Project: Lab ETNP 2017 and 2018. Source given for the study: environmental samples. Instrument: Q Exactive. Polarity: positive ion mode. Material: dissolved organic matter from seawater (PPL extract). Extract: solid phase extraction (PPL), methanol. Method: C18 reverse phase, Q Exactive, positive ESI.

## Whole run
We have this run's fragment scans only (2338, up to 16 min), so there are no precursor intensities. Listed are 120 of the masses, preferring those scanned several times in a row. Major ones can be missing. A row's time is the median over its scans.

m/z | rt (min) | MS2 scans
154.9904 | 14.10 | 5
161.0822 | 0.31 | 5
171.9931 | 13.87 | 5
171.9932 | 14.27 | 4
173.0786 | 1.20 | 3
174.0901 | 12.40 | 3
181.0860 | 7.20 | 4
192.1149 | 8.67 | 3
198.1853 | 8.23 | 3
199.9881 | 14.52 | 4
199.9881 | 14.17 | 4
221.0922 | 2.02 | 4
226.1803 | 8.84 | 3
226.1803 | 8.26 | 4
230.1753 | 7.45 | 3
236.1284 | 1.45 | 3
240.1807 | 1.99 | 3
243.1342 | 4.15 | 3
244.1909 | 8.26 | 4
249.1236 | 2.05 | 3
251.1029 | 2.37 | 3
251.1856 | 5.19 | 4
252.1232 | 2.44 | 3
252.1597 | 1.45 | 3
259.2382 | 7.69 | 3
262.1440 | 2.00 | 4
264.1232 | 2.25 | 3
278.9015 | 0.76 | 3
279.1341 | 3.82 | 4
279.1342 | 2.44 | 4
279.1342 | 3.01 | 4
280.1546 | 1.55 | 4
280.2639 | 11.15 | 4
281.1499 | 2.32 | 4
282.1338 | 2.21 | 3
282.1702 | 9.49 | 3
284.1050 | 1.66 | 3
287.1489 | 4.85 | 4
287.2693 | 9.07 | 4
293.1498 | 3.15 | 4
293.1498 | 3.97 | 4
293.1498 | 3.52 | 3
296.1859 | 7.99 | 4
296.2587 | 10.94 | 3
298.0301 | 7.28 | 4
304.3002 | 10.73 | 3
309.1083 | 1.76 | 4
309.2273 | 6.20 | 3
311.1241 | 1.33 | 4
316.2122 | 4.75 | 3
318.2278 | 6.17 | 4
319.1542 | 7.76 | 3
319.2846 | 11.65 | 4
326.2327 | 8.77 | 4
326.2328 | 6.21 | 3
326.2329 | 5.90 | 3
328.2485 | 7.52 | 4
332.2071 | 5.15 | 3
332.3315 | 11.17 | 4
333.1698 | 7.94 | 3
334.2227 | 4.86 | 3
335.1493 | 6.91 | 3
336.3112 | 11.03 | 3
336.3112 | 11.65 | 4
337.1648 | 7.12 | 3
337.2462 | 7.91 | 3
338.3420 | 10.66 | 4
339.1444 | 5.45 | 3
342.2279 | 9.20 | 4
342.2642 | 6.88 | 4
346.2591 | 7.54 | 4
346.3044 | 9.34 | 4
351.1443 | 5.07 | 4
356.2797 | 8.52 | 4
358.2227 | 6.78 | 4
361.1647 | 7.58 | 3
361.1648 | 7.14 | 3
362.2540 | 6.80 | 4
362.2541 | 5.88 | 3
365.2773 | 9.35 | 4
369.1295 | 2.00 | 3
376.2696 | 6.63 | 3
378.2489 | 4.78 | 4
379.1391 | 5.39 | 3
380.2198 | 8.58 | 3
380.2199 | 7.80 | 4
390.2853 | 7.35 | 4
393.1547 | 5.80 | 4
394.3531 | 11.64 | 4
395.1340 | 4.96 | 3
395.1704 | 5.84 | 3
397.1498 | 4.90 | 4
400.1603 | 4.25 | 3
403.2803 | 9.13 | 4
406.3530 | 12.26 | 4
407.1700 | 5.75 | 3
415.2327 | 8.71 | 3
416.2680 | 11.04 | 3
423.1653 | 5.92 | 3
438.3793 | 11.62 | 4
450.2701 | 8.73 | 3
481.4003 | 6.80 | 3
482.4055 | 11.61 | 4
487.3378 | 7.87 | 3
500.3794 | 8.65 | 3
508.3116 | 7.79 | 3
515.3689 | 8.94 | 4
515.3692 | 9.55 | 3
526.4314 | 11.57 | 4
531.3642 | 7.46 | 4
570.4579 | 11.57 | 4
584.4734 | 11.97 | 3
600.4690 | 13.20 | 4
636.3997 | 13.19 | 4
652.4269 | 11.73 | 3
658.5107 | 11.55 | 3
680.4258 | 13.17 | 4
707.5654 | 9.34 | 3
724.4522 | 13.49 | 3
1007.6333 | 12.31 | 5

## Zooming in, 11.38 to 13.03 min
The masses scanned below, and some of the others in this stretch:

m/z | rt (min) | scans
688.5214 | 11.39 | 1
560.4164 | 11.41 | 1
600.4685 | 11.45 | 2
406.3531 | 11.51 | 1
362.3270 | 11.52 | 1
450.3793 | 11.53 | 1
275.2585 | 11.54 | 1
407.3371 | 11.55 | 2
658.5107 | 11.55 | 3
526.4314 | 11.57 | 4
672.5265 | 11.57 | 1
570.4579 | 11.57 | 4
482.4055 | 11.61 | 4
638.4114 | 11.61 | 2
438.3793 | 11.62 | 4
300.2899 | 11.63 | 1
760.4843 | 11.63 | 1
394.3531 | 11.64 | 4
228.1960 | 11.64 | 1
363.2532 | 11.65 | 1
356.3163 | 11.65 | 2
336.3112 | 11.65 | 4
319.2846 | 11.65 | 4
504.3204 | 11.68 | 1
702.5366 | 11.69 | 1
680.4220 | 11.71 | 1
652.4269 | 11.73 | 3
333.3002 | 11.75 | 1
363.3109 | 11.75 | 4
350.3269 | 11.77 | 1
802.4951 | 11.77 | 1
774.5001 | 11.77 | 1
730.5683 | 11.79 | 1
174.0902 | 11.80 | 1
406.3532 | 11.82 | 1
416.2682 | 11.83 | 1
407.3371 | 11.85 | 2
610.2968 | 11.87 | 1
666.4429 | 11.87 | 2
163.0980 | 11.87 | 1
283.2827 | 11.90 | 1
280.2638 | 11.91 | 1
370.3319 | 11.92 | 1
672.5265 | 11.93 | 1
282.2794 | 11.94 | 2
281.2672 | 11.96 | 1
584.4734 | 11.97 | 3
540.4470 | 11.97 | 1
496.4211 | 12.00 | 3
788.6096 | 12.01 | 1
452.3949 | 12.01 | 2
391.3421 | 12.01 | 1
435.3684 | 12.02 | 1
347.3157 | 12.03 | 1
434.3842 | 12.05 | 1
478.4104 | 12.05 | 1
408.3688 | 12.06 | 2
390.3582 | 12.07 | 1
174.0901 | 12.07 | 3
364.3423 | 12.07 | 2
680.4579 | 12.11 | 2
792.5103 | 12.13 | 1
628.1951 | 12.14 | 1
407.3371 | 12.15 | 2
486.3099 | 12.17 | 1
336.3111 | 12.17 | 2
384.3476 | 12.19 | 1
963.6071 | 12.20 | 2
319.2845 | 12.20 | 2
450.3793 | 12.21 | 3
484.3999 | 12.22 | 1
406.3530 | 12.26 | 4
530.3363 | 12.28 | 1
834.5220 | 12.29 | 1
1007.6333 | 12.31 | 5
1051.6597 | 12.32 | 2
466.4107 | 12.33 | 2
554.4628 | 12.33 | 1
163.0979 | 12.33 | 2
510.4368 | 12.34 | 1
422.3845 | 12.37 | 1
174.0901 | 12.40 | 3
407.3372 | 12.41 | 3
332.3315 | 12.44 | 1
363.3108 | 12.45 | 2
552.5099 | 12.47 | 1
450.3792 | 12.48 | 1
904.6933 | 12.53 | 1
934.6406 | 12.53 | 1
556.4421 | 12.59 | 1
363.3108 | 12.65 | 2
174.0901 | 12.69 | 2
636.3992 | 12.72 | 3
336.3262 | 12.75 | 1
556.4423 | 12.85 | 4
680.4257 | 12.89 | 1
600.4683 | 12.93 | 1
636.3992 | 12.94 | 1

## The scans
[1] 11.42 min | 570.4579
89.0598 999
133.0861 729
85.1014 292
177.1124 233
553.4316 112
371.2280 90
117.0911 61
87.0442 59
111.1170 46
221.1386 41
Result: C29H64NO9+; most likely C29H60O9 as [M+NH4]+. No structure assigned. (p = 0.97).
Peak assignments:
  m/z 85.1014 C6H13+
  m/z 87.0442 C4H7O2+
  m/z 89.0598 C4H9O2+
  m/z 111.1170 C8H15+
  m/z 117.0911 C6H13O2+
  m/z 133.0861 C6H13O3+
  m/z 177.1124 C8H17O4+
  m/z 221.1386 C10H21O5+
  m/z 371.2280 C16H35O9+
  m/z 553.4316 C29H61O9+ (NH3 lost)
Candidates for C29H60O9 [M+NH4]+, with the chance of each:
  CCCCCCCCCCCCCOCCOCCOCCOCCOCCOCCOCCOCCO: 24%
  CCCCCCCCCCCCOCCOCCOCCOCCOCCOCCOCCOCCOC: 4%
  CC(C)CCCCCCCCCCOCCOCCOCCOCCOCCOCCOCCOCCO: 3%
  not listed: 69%

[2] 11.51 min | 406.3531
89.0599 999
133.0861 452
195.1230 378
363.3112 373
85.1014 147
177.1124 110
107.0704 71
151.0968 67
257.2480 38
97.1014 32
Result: Ion formula C22H48NO5+; adduct and structure open. (p = 0.99).
Peak assignments:
  m/z 85.1014 C6H13+
  m/z 107.0704 C4H11O3+
  m/z 151.0968 C6H15O4+
  m/z 195.1230 C8H19O5+
  m/z 363.3112 C20H43O5+ (C2H5N lost)

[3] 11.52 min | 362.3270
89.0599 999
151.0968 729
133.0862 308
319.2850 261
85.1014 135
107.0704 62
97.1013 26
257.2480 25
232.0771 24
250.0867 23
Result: Ion formula C20H44NO4+; adduct and structure open. (p = 0.98).
Peak assignments:
  m/z 85.1014 C6H13+
  m/z 107.0704 C4H11O3+
  m/z 151.0968 C6H15O4+
  m/z 319.2850 C18H39O4+ (C2H5N lost)

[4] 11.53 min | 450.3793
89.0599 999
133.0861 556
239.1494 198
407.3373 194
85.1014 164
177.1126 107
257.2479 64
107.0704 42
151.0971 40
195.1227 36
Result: Ion formula C24H52NO6+; adduct and structure open. (p = 0.98).
Peak assignments:
  m/z 85.1014 C6H13+
  m/z 107.0704 C4H11O3+
  m/z 239.1494 C10H23O6+
  m/z 257.2479 C16H33O2+
  m/z 407.3373 C22H47O6+ (C2H5N lost)

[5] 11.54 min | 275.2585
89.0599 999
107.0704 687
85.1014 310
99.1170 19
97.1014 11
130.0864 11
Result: Tentatively 2-(2-dodecoxyethoxy)ethanol, CCCCCCCCCCCCOCCOCCO or a related isomer (C16H34O3, [M+H]+). (p = 0.52).
Peak assignments:
  m/z 85.1014 C6H13+
  m/z 107.0704 C4H11O3+
Candidates for C16H34O3 [M+H]+, with the chance of each:
  2-(2-dodecoxyethoxy)ethanol, CCCCCCCCCCCCOCCOCCO: 44%
  not listed: 56%

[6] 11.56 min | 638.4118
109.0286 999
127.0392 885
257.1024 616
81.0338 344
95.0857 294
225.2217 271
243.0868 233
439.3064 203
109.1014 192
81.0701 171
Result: C31H60NO12+; most likely C31H56O12 as [M+NH4]+. No structure assigned. (p = 0.95).
Peak assignments:
  m/z 81.0338 C5H5O+
  m/z 81.0701 C6H9+
  m/z 95.0857 C7H11+
  m/z 109.0286 C6H5O2+
  m/z 109.1014 C8H13+
  m/z 127.0392 C6H7O3+
  m/z 225.2217 C15H29O+
  m/z 243.0868 C11H15O6+
  m/z 257.1024 C12H17O6+

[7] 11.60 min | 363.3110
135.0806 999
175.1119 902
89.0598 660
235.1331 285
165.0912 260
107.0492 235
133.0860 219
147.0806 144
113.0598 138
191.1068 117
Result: Tentatively 3,6,9,12-Tetraoxatetracosan-1-ol, CCCCCCCCCCCCOCCOCCOCCOCCO or a related isomer (C20H42O5, [M+H]+). A better scan would help confirm this. (p = 0.54).
Peak assignments:
  m/z 107.0492 C7H7O+
  m/z 113.0598 C6H9O2+
  m/z 135.0806 C9H11O+
Candidates for C20H42O5 [M+H]+, with the chance of each:
  3,6,9,12-Tetraoxatetracosan-1-ol, CCCCCCCCCCCCOCCOCCOCCOCCO: 27%
  2-[2-[2-[2-(3-methylundecoxy)ethoxy]ethoxy]ethoxy]ethanol, CCCCCCCCC(C)CCOCCOCCOCCOCCO: 3%
  not listed: 70%

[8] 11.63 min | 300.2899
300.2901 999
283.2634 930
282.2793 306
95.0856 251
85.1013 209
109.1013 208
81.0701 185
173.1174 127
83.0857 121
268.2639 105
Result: Likely Palmitoylethanolamide, CCCCCCCCCCCCCCCC(=O)NCCO or a close isomer (C18H37NO2, [M+H]+). (p = 0.75).
Peak assignments:
  m/z 81.0701 C6H9+
  m/z 83.0857 C6H11+
  m/z 85.1013 C6H13+
  m/z 95.0856 C7H11+
  m/z 109.1013 C8H13+
  m/z 268.2639 C17H34NO+ (CH4O lost)
  m/z 282.2793 C18H36NO+ (H2O lost)
  m/z 283.2634 C18H35O2+ (NH3 lost)
  m/z 300.2901 precursor

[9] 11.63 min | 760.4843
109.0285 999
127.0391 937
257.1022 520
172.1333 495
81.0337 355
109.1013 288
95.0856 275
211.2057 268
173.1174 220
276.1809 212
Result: Best ion formula, uncertain: C39H70NO13+. (p = 0.65).
Peak assignments:
  m/z 81.0337 C5H5O+
  m/z 95.0856 C7H11+
  m/z 109.0285 C6H5O2+
  m/z 109.1013 C8H13+
  m/z 127.0391 C6H7O3+
  m/z 172.1333 C9H18NO2+
  m/z 173.1174 C9H17O3+
  m/z 211.2057 C14H27O+
  m/z 257.1022 C12H17O6+
  m/z 276.1809 C13H26NO5+

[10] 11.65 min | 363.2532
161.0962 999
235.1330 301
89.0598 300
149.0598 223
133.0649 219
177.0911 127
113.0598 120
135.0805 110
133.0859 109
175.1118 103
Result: C22H35O4+; most likely C22H34O4 as [M+H]+. No structure assigned. (p = 0.73).
Peak assignments:
  m/z 113.0598 C6H9O2+
  m/z 133.0649 C9H9O+
  m/z 135.0805 C9H11O+
  m/z 149.0598 C9H9O2+
  m/z 161.0962 C11H13O+
  m/z 175.1118 C12H15O+
  m/z 177.0911 C11H13O2+
  m/z 235.1330 C14H19O3+

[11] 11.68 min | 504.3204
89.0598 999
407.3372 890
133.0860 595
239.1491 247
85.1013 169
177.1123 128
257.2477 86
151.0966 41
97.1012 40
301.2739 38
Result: Likely C12-alkyl-5-ethoxy-sulfate, CCCCCCCCCCCCOCCOCCOCCOCCOCCOS(=O)(=O)O or a close isomer (C22H46O9S, [M+NH4]+). (p = 0.74). Class: Organic sulfuric acids and derivatives.
Peak assignments:
  m/z 85.1013 C6H13+
  m/z 89.0598 C4H9O2+
  m/z 97.1012 C7H13+
  m/z 133.0860 C6H13O3+
  m/z 151.0966 C6H15O4+
  m/z 177.1123 C8H17O4+
  m/z 239.1491 C10H23O6+
  m/z 257.2477 C16H33O2+
  m/z 407.3372 C22H47O6+ (H3NO3S lost)

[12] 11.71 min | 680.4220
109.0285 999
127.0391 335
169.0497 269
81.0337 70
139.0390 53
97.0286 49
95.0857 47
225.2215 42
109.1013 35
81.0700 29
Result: C33H62NO13+; most likely C33H58O13 as [M+NH4]+. No structure assigned. (p = 0.97). Class: Saccharolipids.
Peak assignments:
  m/z 81.0337 C5H5O+
  m/z 95.0857 C7H11+
  m/z 97.0286 C5H5O2+
  m/z 109.0285 C6H5O2+
  m/z 127.0391 C6H7O3+
  m/z 139.0390 C7H7O3+
  m/z 169.0497 C8H9O4+
  m/z 225.2215 C15H29O+
Candidates for C33H58O13 [M+NH4]+, with the chance of each:
  CCCCCCCCCCCC(=O)OC1C(OCC(O)C(O)CO)OC(COC(C)=O)C(OC(C)=O)C1OC(=O)CCCCCC (in silico): 13%
  Ustilipid E1, CCCCCCCCCCCCCCCC(=O)OC1C(OC(C)=O)C(COC(C)=O)OC(OCC(O)C(O)CO)C1OC(=O)CC: 3%
  not listed: 84%

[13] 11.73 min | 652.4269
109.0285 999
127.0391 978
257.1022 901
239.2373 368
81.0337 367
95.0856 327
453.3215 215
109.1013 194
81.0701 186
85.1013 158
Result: Tentatively Ustilipid D2, CCCCCCCCCCCCCCCC(=O)OC1C(O)C(COC(C)=O)OC(OCC(O)C(O)CO)C1OC(=O)C(C)C or a related isomer (C32H58O12, [M+NH4]+). (p = 0.52).
Peak assignments:
  m/z 81.0337 C5H5O+
  m/z 81.0701 C6H9+
  m/z 85.1013 C6H13+
  m/z 95.0856 C7H11+
  m/z 109.0285 C6H5O2+
  m/z 109.1013 C8H13+
  m/z 127.0391 C6H7O3+
  m/z 239.2373 C16H31O+
  m/z 257.1022 C12H17O6+

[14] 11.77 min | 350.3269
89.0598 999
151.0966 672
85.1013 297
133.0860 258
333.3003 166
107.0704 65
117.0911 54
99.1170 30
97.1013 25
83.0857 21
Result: Tentatively 2-[2-(2-tridecoxyethoxy)ethoxy]ethanol, CCCCCCCCCCCCCOCCOCCOCCO or a related isomer (C19H40O4, [M+NH4]+). (p = 0.55).
Peak assignments:
  m/z 85.1013 C6H13+
  m/z 107.0704 C4H11O3+
  m/z 117.0911 C6H13O2+
  m/z 151.0966 C6H15O4+
  m/z 333.3003 C19H41O4+ (NH3 lost)

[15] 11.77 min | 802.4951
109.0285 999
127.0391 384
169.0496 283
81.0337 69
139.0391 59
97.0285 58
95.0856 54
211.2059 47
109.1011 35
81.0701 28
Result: Best ion formula, uncertain: C41H72NO14+. (p = 0.81).
Peak assignments:
  m/z 81.0337 C5H5O+
  m/z 95.0856 C7H11+
  m/z 97.0285 C5H5O2+
  m/z 109.0285 C6H5O2+
  m/z 127.0391 C6H7O3+
  m/z 139.0391 C7H7O3+
  m/z 169.0496 C8H9O4+
  m/z 211.2059 C14H27O+

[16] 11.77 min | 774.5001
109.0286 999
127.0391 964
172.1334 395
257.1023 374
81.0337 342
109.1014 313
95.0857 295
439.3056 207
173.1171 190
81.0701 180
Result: Best ion formula, uncertain: C40H72NO13+. (p = 0.65).
Peak assignments:
  m/z 81.0337 C5H5O+
  m/z 81.0701 C6H9+
  m/z 95.0857 C7H11+
  m/z 109.0286 C6H5O2+
  m/z 109.1014 C8H13+
  m/z 127.0391 C6H7O3+
  m/z 172.1334 C9H18NO2+
  m/z 173.1171 C9H17O3+
  m/z 257.1023 C12H17O6+
  m/z 439.3056 C25H43O6+

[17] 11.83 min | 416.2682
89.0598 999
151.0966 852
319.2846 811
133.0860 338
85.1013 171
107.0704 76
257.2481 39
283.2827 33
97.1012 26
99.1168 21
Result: Likely 2-[2-(2-dodecoxyethoxy)ethoxy]ethyl hydrogen sulfate, CCCCCCCCCCCCOCCOCCOCCOS(=O)(=O)O or a close isomer (C18H38O7S, [M+NH4]+). (p = 0.70).
Peak assignments:
  m/z 85.1013 C6H13+
  m/z 89.0598 C4H9O2+
  m/z 107.0704 C4H11O3+
  m/z 133.0860 C6H13O3+
  m/z 151.0966 C6H15O4+
  m/z 319.2846 C18H39O4+ (H3NO3S lost)

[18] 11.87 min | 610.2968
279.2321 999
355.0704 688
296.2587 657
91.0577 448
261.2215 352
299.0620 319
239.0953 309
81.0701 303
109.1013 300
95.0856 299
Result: Small ions: 109.1013 C8H13+, 95.0856 C7H11+, 81.0701 C6H9+. No formula scored well. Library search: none.

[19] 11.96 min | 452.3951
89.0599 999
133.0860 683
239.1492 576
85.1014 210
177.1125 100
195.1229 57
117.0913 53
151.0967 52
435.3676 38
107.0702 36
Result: Likely CCCCCCCCCCCCCCOCCOCCOCCOCCOCCO or a close isomer (C24H50O6, [M+NH4]+). (p = 0.74).
Peak assignments:
  m/z 85.1014 C6H13+
  m/z 117.0913 C6H13O2+
  m/z 151.0967 C6H15O4+
  m/z 195.1229 C8H19O5+
  m/z 239.1492 C10H23O6+

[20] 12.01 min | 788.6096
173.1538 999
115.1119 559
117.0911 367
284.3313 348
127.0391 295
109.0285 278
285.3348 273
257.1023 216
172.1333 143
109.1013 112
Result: Ion formula C40H86NO13+; adduct and structure open. A better scan would help confirm this. (p = 0.91).
Peak assignments:
  m/z 109.0285 C6H5O2+
  m/z 109.1013 C8H13+
  m/z 115.1119 C7H15O+
  m/z 117.0911 C6H13O2+
  m/z 127.0391 C6H7O3+
  m/z 172.1333 C9H18NO2+
  m/z 173.1538 C10H21O2+
  m/z 257.1023 C12H17O6+
  m/z 284.3313 C19H42N+

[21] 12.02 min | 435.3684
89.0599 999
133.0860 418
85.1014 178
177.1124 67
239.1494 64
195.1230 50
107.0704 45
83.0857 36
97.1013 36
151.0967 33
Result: Comes out with scan 19, and together they fit one molecule, C24H50O6, as [M+NH4]+ there and [M+H]+ here. Tentatively CCCCCCCCCCCCCCOCCOCCOCCOCCOCCO or a related isomer (C24H50O6, [M+H]+). (p = 0.57). Class: Organooxygen compounds.
Peak assignments:
  m/z 85.1014 C6H13+
  m/z 107.0704 C4H11O3+
  m/z 195.1230 C8H19O5+
  m/z 239.1494 C10H23O6+

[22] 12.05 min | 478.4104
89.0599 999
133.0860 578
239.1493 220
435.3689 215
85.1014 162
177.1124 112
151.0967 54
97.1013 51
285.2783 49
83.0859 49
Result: Best ion formula, uncertain: C26H56NO6+. (p = 0.84).
Peak assignments:
  m/z 83.0859 C6H11+
  m/z 85.1014 C6H13+
  m/z 97.1013 C7H13+
  m/z 151.0967 C6H15O4+
  m/z 239.1493 C10H23O6+
  m/z 285.2783 C18H37O2+
  m/z 435.3689 C24H51O6+ (C2H5N lost)

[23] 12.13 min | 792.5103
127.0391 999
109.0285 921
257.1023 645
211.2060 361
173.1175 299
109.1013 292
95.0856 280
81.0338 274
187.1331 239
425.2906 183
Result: C40H74NO14+; most likely C40H70O14 as [M+NH4]+. No structure assigned. (p = 0.92).
Peak assignments:
  m/z 81.0338 C5H5O+
  m/z 95.0856 C7H11+
  m/z 109.0285 C6H5O2+
  m/z 109.1013 C8H13+
  m/z 127.0391 C6H7O3+
  m/z 173.1175 C9H17O3+
  m/z 187.1331 C10H19O3+
  m/z 211.2060 C14H27O+
  m/z 257.1023 C12H17O6+
  m/z 425.2906 C24H41O6+

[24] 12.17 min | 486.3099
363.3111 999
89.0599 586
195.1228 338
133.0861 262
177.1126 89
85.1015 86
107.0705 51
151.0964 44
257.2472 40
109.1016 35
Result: Ion formula C22H48NO8S+; adduct and structure open. Another ion of the same compound would help confirm this. (p = 0.93).
Peak assignments:
  m/z 85.1015 C6H13+
  m/z 89.0599 C4H9O2+
  m/z 107.0705 C4H11O3+
  m/z 133.0861 C6H13O3+
  m/z 151.0964 C6H15O4+
  m/z 177.1126 C8H17O4+
  m/z 195.1228 C8H19O5+
  m/z 363.3111 C20H43O5+

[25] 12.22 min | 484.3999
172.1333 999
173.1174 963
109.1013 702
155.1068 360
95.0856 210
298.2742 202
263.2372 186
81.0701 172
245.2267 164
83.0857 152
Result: Best ion formula, uncertain: C28H54NO5+. (p = 0.90).
Peak assignments:
  m/z 81.0701 C6H9+
  m/z 83.0857 C6H11+
  m/z 95.0856 C7H11+
  m/z 109.1013 C8H13+
  m/z 155.1068 C9H15O2+
  m/z 172.1333 C9H18NO2+
  m/z 173.1174 C9H17O3+
  m/z 245.2267 C18H29+
  m/z 263.2372 C18H31O+
  m/z 298.2742 C18H36NO2+

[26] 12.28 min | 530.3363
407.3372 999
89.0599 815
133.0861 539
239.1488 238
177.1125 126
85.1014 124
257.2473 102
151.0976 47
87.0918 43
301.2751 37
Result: Ion formula C24H52NO9S+; adduct and structure open. Another ion of the same compound would help confirm this. (p = 0.95).
Peak assignments:
  m/z 85.1014 C6H13+
  m/z 89.0599 C4H9O2+
  m/z 133.0861 C6H13O3+
  m/z 151.0976 C6H15O4+
  m/z 177.1125 C8H17O4+
  m/z 239.1488 C10H23O6+
  m/z 257.2473 C16H33O2+
  m/z 407.3372 C22H47O6+

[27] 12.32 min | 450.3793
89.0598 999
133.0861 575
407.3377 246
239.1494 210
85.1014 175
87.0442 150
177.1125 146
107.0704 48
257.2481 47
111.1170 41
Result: Ion formula C24H52NO6+; adduct and structure open. (p = 0.98).
Peak assignments:
  m/z 85.1014 C6H13+
  m/z 87.0442 C4H7O2+
  m/z 107.0704 C4H11O3+
  m/z 111.1170 C8H15+
  m/z 239.1494 C10H23O6+
  m/z 257.2481 C16H33O2+
  m/z 407.3377 C22H47O6+ (C2H5N lost)

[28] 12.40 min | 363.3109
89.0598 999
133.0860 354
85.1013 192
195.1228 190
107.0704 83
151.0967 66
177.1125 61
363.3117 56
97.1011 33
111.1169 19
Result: Ion formula C20H43O5+; adduct and structure open. (p = 1.00).
Peak assignments:
  m/z 85.1013 C6H13+
  m/z 107.0704 C4H11O3+
  m/z 151.0967 C6H15O4+
  m/z 195.1228 C8H19O5+
  m/z 363.3117 precursor

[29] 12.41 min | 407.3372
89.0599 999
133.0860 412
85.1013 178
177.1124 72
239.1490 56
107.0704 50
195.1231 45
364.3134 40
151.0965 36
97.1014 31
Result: C22H46O6, [M+H]+: Laureth-5 or an isomer (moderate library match). CCCCCCCCCCCCOCCOCCOCCOCCOCCO Chain isomers are possible.
Peak assignments:
  m/z 85.1013 C6H13+
  m/z 97.1014 C7H13+
  m/z 151.0965 C6H15O4+
  m/z 195.1231 C8H19O5+
  m/z 239.1490 C10H23O6+

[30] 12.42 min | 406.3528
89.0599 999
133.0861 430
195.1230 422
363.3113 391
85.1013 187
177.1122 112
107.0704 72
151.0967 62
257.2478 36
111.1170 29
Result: Ion formula C22H48NO5+; adduct and structure open. (p = 0.99). Class: Organooxygen compounds.
Peak assignments:
  m/z 85.1013 C6H13+
  m/z 107.0704 C4H11O3+
  m/z 151.0967 C6H15O4+
  m/z 195.1230 C8H19O5+
  m/z 363.3113 C20H43O5+ (C2H5N lost)

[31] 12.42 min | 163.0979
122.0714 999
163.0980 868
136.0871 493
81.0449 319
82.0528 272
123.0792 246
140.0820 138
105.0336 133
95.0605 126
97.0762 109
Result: Ion formula C8H11N4+; adduct and structure open. (p = 1.00).
Peak assignments:
  m/z 81.0449 C4H5N2+ (C4H6N2 lost)
  m/z 95.0605 C5H7N2+ (C3H4N2 lost)
  m/z 97.0762 C5H9N2+ (C3H2N2 lost)
  m/z 122.0714 C6H8N3+ (C2H3N lost)
  m/z 123.0792 C6H9N3+•
  m/z 136.0871 C7H10N3+ (HCN lost)
  m/z 163.0980 precursor

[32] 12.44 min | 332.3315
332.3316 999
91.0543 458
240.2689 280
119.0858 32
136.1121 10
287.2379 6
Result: Ion formula C23H42N+; adduct and structure open. (p = 1.00).
Peak assignments:
  m/z 91.0543 C7H7+
  m/z 119.0858 C9H11+
  m/z 240.2689 C16H34N+ (C7H8 lost)
  m/z 332.3316 precursor

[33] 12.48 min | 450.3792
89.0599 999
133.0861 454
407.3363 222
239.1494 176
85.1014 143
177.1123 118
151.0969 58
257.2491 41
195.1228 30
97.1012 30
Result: Ion formula C24H52NO6+; adduct and structure open. (p = 0.98). Class: Organooxygen compounds.
Peak assignments:
  m/z 85.1014 C6H13+
  m/z 151.0969 C6H15O4+
  m/z 239.1494 C10H23O6+
  m/z 407.3363 C22H47O6+ (C2H5N lost)

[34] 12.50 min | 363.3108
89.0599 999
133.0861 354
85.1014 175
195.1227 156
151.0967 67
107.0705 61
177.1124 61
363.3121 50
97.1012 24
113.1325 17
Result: Ion formula C20H43O5+; adduct and structure open. (p = 1.00).
Peak assignments:
  m/z 85.1014 C6H13+
  m/z 107.0705 C4H11O3+
  m/z 151.0967 C6H15O4+
  m/z 195.1227 C8H19O5+
  m/z 363.3121 precursor

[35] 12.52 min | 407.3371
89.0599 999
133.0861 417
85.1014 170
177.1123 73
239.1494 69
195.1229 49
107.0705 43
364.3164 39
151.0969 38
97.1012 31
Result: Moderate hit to Laureth-5, CCCCCCCCCCCCOCCOCCOCCOCCOCCO; C22H46O6 as [M+H]+. The formula is firmer than the structure. Chain isomers are possible.
Peak assignments:
  m/z 85.1014 C6H13+
  m/z 97.1012 C7H13+
  m/z 151.0969 C6H15O4+
  m/z 195.1229 C8H19O5+
  m/z 239.1494 C10H23O6+

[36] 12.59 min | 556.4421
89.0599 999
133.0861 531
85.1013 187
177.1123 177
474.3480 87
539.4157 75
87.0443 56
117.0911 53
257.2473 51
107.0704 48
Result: Ion formula C28H62NO9+; adduct and structure open. (p = 1.00).
Peak assignments:
  m/z 85.1013 C6H13+
  m/z 87.0443 C4H7O2+
  m/z 89.0599 C4H9O2+
  m/z 107.0704 C4H11O3+
  m/z 117.0911 C6H13O2+
  m/z 133.0861 C6H13O3+
  m/z 177.1123 C8H17O4+
  m/z 257.2473 C16H33O2+
  m/z 539.4157 C28H59O9+ (NH3 lost)

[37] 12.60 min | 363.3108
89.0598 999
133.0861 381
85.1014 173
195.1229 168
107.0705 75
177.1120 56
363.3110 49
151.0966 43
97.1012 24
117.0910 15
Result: Ion formula C20H43O5+; adduct and structure open. (p = 1.00). Class: Organooxygen compounds.
Peak assignments:
  m/z 85.1014 C6H13+
  m/z 107.0705 C4H11O3+
  m/z 151.0966 C6H15O4+
  m/z 195.1229 C8H19O5+
  m/z 363.3110 precursor

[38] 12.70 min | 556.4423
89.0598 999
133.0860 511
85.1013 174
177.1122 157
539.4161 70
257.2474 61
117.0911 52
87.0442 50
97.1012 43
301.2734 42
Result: Ion formula C28H62NO9+; adduct and structure open. (p = 1.00).
Peak assignments:
  m/z 85.1013 C6H13+
  m/z 87.0442 C4H7O2+
  m/z 89.0598 C4H9O2+
  m/z 97.1012 C7H13+
  m/z 117.0911 C6H13O2+
  m/z 133.0860 C6H13O3+
  m/z 177.1122 C8H17O4+
  m/z 257.2474 C16H33O2+
  m/z 301.2734 C18H37O3+
  m/z 539.4161 C28H59O9+ (NH3 lost)

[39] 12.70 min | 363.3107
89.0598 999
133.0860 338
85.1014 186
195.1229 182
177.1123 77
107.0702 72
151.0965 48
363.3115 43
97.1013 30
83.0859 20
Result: Ion formula C20H43O5+; adduct and structure open. (p = 1.00).
Peak assignments:
  m/z 85.1014 C6H13+
  m/z 107.0702 C4H11O3+
  m/z 151.0965 C6H15O4+
  m/z 195.1229 C8H19O5+
  m/z 363.3115 precursor

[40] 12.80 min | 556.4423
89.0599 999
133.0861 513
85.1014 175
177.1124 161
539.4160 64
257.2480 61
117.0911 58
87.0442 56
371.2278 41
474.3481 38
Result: Ion formula C28H62NO9+; adduct and structure open. (p = 1.00).
Peak assignments:
  m/z 85.1014 C6H13+
  m/z 87.0442 C4H7O2+
  m/z 89.0599 C4H9O2+
  m/z 117.0911 C6H13O2+
  m/z 133.0861 C6H13O3+
  m/z 177.1124 C8H17O4+
  m/z 257.2480 C16H33O2+
  m/z 371.2278 C16H35O9+
  m/z 539.4160 C28H59O9+ (NH3 lost)

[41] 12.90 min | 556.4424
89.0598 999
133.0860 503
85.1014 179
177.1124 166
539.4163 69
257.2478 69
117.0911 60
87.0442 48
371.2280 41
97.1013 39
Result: Ion formula C28H62NO9+; adduct and structure open. (p = 1.00).
Peak assignments:
  m/z 85.1014 C6H13+
  m/z 87.0442 C4H7O2+
  m/z 89.0598 C4H9O2+
  m/z 117.0911 C6H13O2+
  m/z 133.0860 C6H13O3+
  m/z 177.1124 C8H17O4+
  m/z 257.2478 C16H33O2+
  m/z 371.2280 C16H35O9+
  m/z 539.4163 C28H59O9+ (NH3 lost)

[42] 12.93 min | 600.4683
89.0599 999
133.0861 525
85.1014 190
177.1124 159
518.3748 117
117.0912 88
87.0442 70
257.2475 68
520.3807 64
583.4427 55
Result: Ion formula C30H66NO10+; adduct and structure open. (p = 1.00). Class: Organooxygen compounds.
Peak assignments:
  m/z 85.1014 C6H13+
  m/z 87.0442 C4H7O2+
  m/z 89.0599 C4H9O2+
  m/z 117.0912 C6H13O2+
  m/z 133.0861 C6H13O3+
  m/z 177.1124 C8H17O4+
  m/z 257.2475 C16H33O2+
  m/z 583.4427 C30H63O10+ (NH3 lost)

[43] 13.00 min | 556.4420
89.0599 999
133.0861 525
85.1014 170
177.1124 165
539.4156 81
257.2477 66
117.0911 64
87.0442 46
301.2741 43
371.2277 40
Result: Ion formula C28H62NO9+; adduct and structure open. (p = 1.00).
Peak assignments:
  m/z 85.1014 C6H13+
  m/z 87.0442 C4H7O2+
  m/z 89.0599 C4H9O2+
  m/z 117.0911 C6H13O2+
  m/z 133.0861 C6H13O3+
  m/z 177.1124 C8H17O4+
  m/z 257.2477 C16H33O2+
  m/z 301.2741 C18H37O3+
  m/z 539.4156 C28H59O9+ (NH3 lost)

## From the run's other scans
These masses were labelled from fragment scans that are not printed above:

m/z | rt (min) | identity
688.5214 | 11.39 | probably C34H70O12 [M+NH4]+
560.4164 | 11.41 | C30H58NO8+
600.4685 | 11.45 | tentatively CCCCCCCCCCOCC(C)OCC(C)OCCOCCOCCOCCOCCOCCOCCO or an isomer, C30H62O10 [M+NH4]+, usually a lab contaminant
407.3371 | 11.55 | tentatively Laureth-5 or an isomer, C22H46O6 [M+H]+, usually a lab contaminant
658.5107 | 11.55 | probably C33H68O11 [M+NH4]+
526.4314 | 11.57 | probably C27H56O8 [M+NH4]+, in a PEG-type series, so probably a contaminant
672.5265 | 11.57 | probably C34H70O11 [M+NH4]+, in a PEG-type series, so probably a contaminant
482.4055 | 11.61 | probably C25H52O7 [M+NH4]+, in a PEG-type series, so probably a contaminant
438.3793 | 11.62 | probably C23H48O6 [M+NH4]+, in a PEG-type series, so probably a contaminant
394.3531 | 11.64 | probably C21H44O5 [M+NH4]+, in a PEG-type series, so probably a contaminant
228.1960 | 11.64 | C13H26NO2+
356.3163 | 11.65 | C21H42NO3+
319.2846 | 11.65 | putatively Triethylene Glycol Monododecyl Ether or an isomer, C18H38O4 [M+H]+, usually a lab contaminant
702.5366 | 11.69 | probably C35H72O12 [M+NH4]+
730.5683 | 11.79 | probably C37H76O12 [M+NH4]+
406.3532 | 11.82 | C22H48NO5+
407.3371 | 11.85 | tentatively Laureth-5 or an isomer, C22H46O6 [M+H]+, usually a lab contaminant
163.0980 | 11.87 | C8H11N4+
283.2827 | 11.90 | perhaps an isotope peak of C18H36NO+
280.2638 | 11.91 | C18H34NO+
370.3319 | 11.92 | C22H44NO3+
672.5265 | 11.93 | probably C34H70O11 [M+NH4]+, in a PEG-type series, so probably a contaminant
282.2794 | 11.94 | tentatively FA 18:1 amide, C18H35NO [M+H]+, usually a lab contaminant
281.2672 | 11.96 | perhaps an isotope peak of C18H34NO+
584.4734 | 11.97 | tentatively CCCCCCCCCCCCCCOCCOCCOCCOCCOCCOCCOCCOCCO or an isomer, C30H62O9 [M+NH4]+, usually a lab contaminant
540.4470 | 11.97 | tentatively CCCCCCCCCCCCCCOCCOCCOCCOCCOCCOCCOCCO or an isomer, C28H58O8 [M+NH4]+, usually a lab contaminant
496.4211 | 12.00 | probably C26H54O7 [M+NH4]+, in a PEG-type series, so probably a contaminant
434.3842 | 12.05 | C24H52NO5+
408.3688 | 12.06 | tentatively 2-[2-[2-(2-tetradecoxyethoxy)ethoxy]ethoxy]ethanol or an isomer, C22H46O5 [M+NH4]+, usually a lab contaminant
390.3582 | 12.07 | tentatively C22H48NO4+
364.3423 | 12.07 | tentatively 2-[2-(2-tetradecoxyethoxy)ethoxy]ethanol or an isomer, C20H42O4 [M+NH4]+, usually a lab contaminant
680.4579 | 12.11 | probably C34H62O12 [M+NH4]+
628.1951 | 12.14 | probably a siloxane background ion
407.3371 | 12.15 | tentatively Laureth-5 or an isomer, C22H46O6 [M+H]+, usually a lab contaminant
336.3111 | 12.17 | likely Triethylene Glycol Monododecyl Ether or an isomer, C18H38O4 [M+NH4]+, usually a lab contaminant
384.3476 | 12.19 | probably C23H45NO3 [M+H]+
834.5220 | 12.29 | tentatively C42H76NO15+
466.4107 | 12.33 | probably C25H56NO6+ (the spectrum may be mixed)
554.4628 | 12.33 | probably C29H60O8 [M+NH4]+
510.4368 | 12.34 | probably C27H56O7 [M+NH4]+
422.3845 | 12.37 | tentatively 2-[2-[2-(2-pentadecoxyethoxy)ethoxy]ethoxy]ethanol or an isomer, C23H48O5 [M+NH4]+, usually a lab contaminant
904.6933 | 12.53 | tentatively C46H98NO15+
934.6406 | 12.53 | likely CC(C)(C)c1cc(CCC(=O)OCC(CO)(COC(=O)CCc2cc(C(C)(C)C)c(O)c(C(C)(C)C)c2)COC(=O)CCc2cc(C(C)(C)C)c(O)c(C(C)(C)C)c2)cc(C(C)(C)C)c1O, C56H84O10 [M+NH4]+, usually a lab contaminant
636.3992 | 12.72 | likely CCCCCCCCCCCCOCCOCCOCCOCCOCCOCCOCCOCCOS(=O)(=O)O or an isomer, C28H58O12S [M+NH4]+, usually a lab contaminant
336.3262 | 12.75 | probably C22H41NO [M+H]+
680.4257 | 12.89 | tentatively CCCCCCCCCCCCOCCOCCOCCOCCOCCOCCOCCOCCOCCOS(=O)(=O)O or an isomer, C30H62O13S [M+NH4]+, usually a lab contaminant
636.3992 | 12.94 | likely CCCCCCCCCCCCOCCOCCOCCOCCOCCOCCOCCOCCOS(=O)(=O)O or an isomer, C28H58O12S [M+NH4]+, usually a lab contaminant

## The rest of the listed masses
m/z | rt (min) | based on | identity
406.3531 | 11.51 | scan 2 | C22H48NO5+
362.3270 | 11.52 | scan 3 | C20H44NO4+
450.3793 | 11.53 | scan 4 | C24H52NO6+
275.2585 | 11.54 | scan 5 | tentatively 2-(2-dodecoxyethoxy)ethanol or an isomer, C16H34O3 [M+H]+, usually a lab contaminant
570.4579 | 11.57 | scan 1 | probably C29H60O9 [M+NH4]+, in a PEG-type series, so probably a contaminant
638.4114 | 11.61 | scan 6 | probably C31H56O12 [M+NH4]+
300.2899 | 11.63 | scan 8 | likely Palmitoylethanolamide or an isomer, C18H37NO2 [M+H]+
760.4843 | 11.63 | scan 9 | tentatively C39H70NO13+
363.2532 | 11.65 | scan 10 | probably C22H34O4 [M+H]+
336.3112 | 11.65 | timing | probably [M+NH4]+ of the molecule that gives 319.2846 (putatively Triethylene Glycol Monododecyl Ether or an isomer), usually a lab contaminant
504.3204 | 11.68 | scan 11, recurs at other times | likely C12-alkyl-5-ethoxy-sulfate or an isomer, C22H46O9S [M+NH4]+, usually a lab contaminant (perhaps background, or a peak's tail)
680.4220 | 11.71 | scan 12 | probably C33H58O13 [M+NH4]+
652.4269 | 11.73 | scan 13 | tentatively Ustilipid D2 or an isomer, C32H58O12 [M+NH4]+
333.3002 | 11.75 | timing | probably [M+H]+ of the molecule that gives 350.3269 (tentatively 2-[2-(2-tridecoxyethoxy)ethoxy]ethanol or an isomer), usually a lab contaminant
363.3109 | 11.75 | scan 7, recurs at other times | tentatively 3,6,9,12-Tetraoxatetracosan-1-ol or an isomer, C20H42O5 [M+H]+, usually a lab contaminant (perhaps background, or a peak's tail)
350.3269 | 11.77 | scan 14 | tentatively 2-[2-(2-tridecoxyethoxy)ethoxy]ethanol or an isomer, C19H40O4 [M+NH4]+, usually a lab contaminant
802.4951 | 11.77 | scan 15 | tentatively C41H72NO14+
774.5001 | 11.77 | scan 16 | tentatively C40H72NO13+
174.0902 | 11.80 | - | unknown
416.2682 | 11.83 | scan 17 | likely 2-[2-(2-dodecoxyethoxy)ethoxy]ethyl hydrogen sulfate or an isomer, C18H38O7S [M+NH4]+, usually a lab contaminant
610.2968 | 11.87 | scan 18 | unknown
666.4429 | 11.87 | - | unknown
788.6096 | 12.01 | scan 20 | probably C40H86NO13+
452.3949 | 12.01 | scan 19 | likely CCCCCCCCCCCCCCOCCOCCOCCOCCOCCO or an isomer, C24H50O6 [M+NH4]+, usually a lab contaminant
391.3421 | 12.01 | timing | probably [M+H]+ of the molecule that gives 408.3688 (C22H46O5), usually a lab contaminant
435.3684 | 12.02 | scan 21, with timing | probably [M+H]+ of the molecule that gives 452.3949 (likely CCCCCCCCCCCCCCOCCOCCOCCOCCOCCO or an isomer), usually a lab contaminant
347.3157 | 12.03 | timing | probably [M+H]+ of the molecule that gives 364.3423 (tentatively 2-[2-(2-tetradecoxyethoxy)ethoxy]ethanol or an isomer), usually a lab contaminant
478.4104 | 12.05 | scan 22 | tentatively C26H56NO6+
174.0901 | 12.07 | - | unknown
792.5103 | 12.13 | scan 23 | probably C40H70O14 [M+NH4]+
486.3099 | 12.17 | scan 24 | probably C22H48NO8S+
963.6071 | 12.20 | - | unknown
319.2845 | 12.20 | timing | probably [M+H]+ of the molecule that gives 336.3111 (likely Triethylene Glycol Monododecyl Ether or an isomer), usually a lab contaminant
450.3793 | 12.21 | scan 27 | C24H52NO6+
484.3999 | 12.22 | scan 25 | tentatively C28H54NO5+
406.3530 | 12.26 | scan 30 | C22H48NO5+
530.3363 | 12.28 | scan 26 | probably C24H52NO9S+
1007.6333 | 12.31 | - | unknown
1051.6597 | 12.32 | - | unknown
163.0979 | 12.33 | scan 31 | C8H11N4+
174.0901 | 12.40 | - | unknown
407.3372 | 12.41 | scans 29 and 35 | tentatively Laureth-5 or an isomer, C22H46O6 [M+H]+, usually a lab contaminant
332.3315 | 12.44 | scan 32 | C23H42N+
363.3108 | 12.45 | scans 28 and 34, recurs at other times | C20H43O5+ (perhaps background, or a peak's tail)
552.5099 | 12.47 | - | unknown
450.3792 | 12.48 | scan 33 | C24H52NO6+
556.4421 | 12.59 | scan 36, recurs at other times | C28H62NO9+ (perhaps background, or a peak's tail)
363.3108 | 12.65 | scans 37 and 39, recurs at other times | C20H43O5+ (perhaps background, or a peak's tail)
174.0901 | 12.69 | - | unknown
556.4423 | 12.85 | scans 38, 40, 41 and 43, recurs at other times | C28H62NO9+ (perhaps background, or a peak's tail)
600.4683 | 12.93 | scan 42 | C30H66NO10+

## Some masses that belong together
- At 11.65 min, 2 masses probably come from one molecule, putatively Triethylene Glycol Monododecyl Ether or an isomer (C18H38O4), usually a lab contaminant: 319.2846 [M+H]+ and 336.3112 [M+NH4]+.
- At 11.77 min, 2 masses probably come from one molecule, tentatively 2-[2-(2-tridecoxyethoxy)ethoxy]ethanol or an isomer (C19H40O4), usually a lab contaminant: 350.3269 [M+NH4]+ and 333.3002 [M+H]+.
- At 12.01 min, 2 masses probably come from one molecule, likely CCCCCCCCCCCCCCOCCOCCOCCOCCOCCO or an isomer (C24H50O6), usually a lab contaminant: 452.3949 [M+NH4]+ and 435.3684 [M+H]+.
- At 12.06 min, 2 masses probably come from one molecule, tentatively 2-[2-[2-(2-tetradecoxyethoxy)ethoxy]ethoxy]ethanol or an isomer (C22H46O5), usually a lab contaminant: 408.3688 [M+NH4]+ and 391.3421 [M+H]+.
- At 12.07 min, 2 masses probably come from one molecule, tentatively 2-[2-(2-tetradecoxyethoxy)ethoxy]ethanol or an isomer (C20H42O4), usually a lab contaminant: 364.3423 [M+NH4]+ and 347.3157 [M+H]+.
- At 12.17 min, 2 masses probably come from one molecule, likely Triethylene Glycol Monododecyl Ether or an isomer (C18H38O4), usually a lab contaminant: 336.3111 [M+NH4]+ and 319.2845 [M+H]+.